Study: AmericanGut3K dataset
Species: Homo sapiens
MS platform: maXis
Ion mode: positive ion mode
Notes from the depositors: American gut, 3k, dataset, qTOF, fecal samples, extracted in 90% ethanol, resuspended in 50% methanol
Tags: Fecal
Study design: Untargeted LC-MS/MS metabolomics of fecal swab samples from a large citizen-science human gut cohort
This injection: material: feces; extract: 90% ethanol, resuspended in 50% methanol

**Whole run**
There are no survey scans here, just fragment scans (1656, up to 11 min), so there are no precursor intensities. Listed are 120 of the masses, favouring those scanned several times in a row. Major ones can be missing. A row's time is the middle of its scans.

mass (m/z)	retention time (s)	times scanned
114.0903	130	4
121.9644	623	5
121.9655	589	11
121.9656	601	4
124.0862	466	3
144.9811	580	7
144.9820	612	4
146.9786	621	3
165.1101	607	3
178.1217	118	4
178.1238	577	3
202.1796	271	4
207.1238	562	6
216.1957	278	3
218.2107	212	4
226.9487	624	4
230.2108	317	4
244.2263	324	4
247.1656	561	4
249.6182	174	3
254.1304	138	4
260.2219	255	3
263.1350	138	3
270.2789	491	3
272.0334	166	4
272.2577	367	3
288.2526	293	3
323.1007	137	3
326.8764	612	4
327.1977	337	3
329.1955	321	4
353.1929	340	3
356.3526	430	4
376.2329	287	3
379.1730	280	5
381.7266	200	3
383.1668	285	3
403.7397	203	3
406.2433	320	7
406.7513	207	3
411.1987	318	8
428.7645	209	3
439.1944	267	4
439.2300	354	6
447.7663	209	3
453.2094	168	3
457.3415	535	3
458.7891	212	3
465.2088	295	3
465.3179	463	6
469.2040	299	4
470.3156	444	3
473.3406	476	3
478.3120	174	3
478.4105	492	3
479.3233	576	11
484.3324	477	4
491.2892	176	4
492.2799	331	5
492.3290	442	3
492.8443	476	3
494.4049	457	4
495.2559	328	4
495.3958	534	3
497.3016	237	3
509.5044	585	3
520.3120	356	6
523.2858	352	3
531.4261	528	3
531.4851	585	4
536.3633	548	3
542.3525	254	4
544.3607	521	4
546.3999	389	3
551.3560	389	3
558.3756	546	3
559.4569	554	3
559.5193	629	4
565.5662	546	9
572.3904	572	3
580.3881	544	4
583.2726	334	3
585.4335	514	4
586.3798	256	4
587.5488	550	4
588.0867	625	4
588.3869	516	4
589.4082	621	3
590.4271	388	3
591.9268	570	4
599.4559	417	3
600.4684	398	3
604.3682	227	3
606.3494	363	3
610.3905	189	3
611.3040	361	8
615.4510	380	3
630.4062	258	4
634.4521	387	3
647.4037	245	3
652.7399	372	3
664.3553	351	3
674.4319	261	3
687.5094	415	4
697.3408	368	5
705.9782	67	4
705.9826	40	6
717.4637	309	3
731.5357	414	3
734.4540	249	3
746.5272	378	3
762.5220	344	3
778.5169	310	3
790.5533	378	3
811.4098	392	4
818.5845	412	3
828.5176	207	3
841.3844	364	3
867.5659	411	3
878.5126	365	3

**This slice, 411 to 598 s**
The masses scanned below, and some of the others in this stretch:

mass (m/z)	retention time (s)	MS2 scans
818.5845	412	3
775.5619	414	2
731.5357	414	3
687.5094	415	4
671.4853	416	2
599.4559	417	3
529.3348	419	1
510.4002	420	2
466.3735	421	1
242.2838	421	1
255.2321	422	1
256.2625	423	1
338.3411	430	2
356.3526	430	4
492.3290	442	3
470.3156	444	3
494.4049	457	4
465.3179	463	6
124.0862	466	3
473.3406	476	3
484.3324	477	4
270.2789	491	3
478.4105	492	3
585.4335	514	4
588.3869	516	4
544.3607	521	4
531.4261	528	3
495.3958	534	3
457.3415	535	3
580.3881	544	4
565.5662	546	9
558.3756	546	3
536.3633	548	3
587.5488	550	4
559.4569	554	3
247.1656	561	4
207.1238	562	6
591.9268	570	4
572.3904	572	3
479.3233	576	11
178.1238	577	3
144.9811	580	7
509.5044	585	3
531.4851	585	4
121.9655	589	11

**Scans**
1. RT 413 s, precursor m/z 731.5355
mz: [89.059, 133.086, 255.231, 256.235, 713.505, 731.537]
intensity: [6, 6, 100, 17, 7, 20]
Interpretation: Tentative composition C37H77O13+. What was isolated is the M+2 isotope of that ion. Confidence 0.57.

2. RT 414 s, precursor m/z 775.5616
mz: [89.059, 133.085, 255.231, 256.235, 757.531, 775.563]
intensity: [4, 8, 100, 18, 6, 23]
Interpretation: Tentative composition C39H81O14+. What was isolated is the M+2 isotope of that ion. Confidence 0.51.

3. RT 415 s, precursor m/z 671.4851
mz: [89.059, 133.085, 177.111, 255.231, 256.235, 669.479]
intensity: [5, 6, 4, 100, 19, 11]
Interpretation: Tentative composition C36H72KO8+. Confidence 0.70.
Annotated peaks: 255.231 C16H31O2+
Possible structures for C36H72O8 [M+K]+ (probability): CCCCCCCCCCCCCC(=O)OCCOCCOCCOCCOCCOCCOCCCCCCCCCC (in silico), p=0.17; other, p=0.83

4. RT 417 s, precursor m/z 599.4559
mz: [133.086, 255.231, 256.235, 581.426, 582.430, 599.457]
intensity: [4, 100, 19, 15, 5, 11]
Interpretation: Tentative composition C31H65O10+. What was isolated is the M+2 isotope of that ion. Confidence 0.52.

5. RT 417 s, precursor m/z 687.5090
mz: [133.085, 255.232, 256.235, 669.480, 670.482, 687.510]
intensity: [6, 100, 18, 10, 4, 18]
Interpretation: Tentative composition C35H73O12+. Confidence 0.72. Class: Organooxygen compounds. What was isolated is the M+2 isotope of that ion.

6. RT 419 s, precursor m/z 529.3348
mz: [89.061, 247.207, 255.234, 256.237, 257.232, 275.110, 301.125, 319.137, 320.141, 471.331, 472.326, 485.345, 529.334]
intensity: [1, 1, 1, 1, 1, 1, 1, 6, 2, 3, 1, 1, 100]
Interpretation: C26H50NaO9+; most likely C26H50O9 as [M+Na]+. No structure assigned. This scan alone may not settle the call. Confidence 0.90.
Annotated peaks: 529.334 C26H50NaO9+ precursor; 485.345 C25H50NaO7+ (loss of CO2); 301.125 C12H22NaO7+
Possible structures for C26H50O9 [M+Na]+ (probability): CCCCCCCCCCCCCC(=O)OCCOCCOCCOCCOCCOCC(=O)O (in silico), p=0.19; other, p=0.81

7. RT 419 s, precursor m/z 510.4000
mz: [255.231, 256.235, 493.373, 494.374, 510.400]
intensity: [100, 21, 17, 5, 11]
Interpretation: [M+NH4]+ of C26H52O8; a weak lead is CCCCCCCCCCCCCC(=O)OCCOCCOCCOCCOCCOCCO or something close to it. Confidence 0.60. Class: Fatty Acyls.
Annotated peaks: 510.400 C26H56NO8+ precursor; 493.373 C26H53O8+ (loss of NH3); 255.231 C16H31O2+

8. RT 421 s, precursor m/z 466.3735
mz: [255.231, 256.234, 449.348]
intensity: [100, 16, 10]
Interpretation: [M+NH4]+ of C24H48O7; a weak lead is CCCCCCCCCCCCCC(=O)OCCOCCOCCOCCOCCO or something close to it. Confidence 0.67. Class: Fatty Acyls.
Annotated peaks: 449.348 C24H49O7+ (loss of NH3); 255.231 C16H31O2+

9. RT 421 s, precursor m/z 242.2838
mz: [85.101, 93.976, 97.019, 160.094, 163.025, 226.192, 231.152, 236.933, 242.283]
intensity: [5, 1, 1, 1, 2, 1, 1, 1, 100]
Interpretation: Ion formula C16H36N+; adduct and structure open.

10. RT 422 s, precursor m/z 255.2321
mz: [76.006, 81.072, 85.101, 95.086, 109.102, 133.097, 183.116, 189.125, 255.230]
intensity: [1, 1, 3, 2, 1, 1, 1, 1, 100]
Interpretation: Tentative composition C16H31O2+. Confidence 0.87.
Annotated peaks: 255.230 C16H31O2+ precursor; 109.102 C8H13+; 95.086 C7H11+; 85.101 C6H13+
Possible structures for C16H30O2 [M+H]+ (probability): 7Z-Tetradecenyl acetate, CCCCCCC=CCCCCCCOC(C)=O, p=0.10; 9E-Tetradecenyl acetate, CCCCC=CCCCCCCCCOC(C)=O, p=0.09; 7-Dodecenyl butyrate, CCCCC=CCCCCCCOC(=O)CCC, p=0.06; ethenyl tetradecanoate, C=COC(=O)CCCCCCCCCCCCC, p=0.04; other, p=0.71

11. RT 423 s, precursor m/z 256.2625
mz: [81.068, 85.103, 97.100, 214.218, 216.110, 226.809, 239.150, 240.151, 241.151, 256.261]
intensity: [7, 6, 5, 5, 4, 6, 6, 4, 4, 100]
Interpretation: Ion formula C16H34NO+; adduct and structure open. This scan alone may not settle the call.

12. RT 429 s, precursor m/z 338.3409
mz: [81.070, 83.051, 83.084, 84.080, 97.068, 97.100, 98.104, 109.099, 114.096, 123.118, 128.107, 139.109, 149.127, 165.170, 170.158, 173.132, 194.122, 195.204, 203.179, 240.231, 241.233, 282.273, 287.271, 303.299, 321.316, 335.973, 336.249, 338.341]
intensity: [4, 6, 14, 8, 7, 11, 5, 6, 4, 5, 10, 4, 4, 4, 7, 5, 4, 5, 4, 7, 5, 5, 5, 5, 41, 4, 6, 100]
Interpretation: C22H44NO+; most likely C22H43NO as [M+H]+. No structure assigned.

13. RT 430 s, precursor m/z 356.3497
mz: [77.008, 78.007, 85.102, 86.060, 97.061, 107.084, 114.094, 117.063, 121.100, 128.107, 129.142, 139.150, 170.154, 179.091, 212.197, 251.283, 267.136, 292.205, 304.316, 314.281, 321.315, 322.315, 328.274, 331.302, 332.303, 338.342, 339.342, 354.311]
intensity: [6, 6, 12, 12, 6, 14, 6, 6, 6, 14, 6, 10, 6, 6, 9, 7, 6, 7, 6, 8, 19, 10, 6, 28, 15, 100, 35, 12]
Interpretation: C22H46NO2+; most likely C22H45NO2 as [M+H]+. No structure assigned. This scan alone may not settle the call. Confidence 0.77.
Annotated peaks: 338.342 C22H44NO+ (loss of H2O); 321.315 C22H41O+ (loss of H2O + NH3); 170.154 C10H20NO+; 128.107 C7H14NO+; 121.100 C9H13+; 86.060 C4H8NO+

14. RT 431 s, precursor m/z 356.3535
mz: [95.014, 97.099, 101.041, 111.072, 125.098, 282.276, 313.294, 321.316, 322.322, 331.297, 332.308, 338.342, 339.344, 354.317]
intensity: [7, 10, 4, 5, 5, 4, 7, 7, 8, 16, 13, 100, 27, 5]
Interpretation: C22H46NO2+; most likely C22H45NO2 as [M+H]+. No structure assigned. Confidence 0.88.
Annotated peaks: 338.342 C22H44NO+ (loss of H2O); 321.316 C22H41O+ (loss of H2O + NH3)

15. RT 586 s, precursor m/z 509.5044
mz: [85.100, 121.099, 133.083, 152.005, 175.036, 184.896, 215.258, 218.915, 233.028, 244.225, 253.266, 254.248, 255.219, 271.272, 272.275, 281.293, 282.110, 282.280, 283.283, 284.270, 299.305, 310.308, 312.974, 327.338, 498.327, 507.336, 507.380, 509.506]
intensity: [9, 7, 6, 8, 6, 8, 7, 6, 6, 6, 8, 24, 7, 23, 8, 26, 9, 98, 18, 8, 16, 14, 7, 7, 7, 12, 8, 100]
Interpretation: [M+H]+ of C32H64N2O2; a weak lead is N-[2-(tetradecanoylamino)ethyl]hexadecanamide, CCCCCCCCCCCCCCCC(=O)NCCNC(=O)CCCCCCCCCCCCC or something close to it. This scan alone may not settle the call. Confidence 0.59.
Annotated peaks: 509.506 C32H65N2O2+ precursor; 327.338 C20H43N2O+; 310.308 C20H40NO+; 299.305 C18H39N2O+; 282.280 C18H36NO+; 281.293 C18H37N2+; 254.248 C16H32NO+; 85.100 C6H13+

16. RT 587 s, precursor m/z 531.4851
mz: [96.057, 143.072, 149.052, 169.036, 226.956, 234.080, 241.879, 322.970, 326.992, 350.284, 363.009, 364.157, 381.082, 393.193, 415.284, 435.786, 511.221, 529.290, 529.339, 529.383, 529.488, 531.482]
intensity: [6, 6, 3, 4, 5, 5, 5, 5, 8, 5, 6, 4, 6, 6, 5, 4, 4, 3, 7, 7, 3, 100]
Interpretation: Elutes with scan 15, and the two masses fit one molecule, C32H64N2O2, as [M+H]+ there and [M+Na]+ here. That would make the ion C32H64N2NaO2+.

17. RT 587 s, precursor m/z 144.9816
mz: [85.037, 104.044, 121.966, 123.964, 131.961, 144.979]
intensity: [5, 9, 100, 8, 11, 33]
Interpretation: Likely inorganic or metal-containing ion. Confidence 0.80.

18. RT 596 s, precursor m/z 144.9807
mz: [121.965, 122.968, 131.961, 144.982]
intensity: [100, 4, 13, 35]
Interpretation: Likely inorganic or metal-containing ion. Confidence 0.80.

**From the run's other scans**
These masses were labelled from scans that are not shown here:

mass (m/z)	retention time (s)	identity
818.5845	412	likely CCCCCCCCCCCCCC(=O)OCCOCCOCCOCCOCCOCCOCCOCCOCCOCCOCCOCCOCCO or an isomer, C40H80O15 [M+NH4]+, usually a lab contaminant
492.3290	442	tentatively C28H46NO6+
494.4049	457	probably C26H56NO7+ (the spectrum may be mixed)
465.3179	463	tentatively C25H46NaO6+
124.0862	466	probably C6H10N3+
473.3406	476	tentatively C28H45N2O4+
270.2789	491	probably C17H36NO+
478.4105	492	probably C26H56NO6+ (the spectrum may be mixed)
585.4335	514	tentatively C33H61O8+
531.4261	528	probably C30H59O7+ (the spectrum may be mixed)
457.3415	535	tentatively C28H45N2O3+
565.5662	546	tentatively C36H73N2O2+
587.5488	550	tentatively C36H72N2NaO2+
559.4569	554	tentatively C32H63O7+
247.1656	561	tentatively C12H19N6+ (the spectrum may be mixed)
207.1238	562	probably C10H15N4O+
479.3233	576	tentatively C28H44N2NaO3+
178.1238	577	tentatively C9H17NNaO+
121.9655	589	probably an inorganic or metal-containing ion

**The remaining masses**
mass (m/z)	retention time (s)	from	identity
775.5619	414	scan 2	perhaps an isotope peak of C39H81O14+
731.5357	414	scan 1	perhaps an isotope peak of C37H77O13+
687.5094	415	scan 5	perhaps an isotope peak of C35H73O12+
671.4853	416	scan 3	tentatively C36H72KO8+
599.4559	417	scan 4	perhaps an isotope peak of C31H65O10+
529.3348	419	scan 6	probably C26H50O9 [M+Na]+
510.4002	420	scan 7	tentatively CCCCCCCCCCCCCC(=O)OCCOCCOCCOCCOCCOCCO or an isomer, C26H52O8 [M+NH4]+, usually a lab contaminant
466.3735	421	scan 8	tentatively CCCCCCCCCCCCCC(=O)OCCOCCOCCOCCOCCO or an isomer, C24H48O7 [M+NH4]+, usually a lab contaminant
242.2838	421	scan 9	probably C16H36N+
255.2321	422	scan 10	tentatively C16H31O2+
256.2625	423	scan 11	probably C16H34NO+
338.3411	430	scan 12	probably C22H43NO [M+H]+
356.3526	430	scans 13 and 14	probably C22H45NO2 [M+H]+
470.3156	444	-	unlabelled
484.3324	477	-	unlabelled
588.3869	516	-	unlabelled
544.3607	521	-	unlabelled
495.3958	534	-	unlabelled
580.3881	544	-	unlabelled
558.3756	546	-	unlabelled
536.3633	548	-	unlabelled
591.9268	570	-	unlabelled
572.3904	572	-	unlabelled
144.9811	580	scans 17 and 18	probably an inorganic or metal-containing ion
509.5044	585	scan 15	tentatively N-[2-(tetradecanoylamino)ethyl]hexadecanamide or an isomer, C32H64N2O2 [M+H]+, usually a lab contaminant
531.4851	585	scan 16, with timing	probably [M+Na]+ of the molecule that gives 509.5044 (C32H64N2O2), usually a lab contaminant

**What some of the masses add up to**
- At 585 s, 2 masses probably come from one molecule, tentatively N-[2-(tetradecanoylamino)ethyl]hexadecanamide or an isomer (C32H64N2O2), usually a lab contaminant: 509.5044 [M+H]+ and 531.4851 [M+Na]+.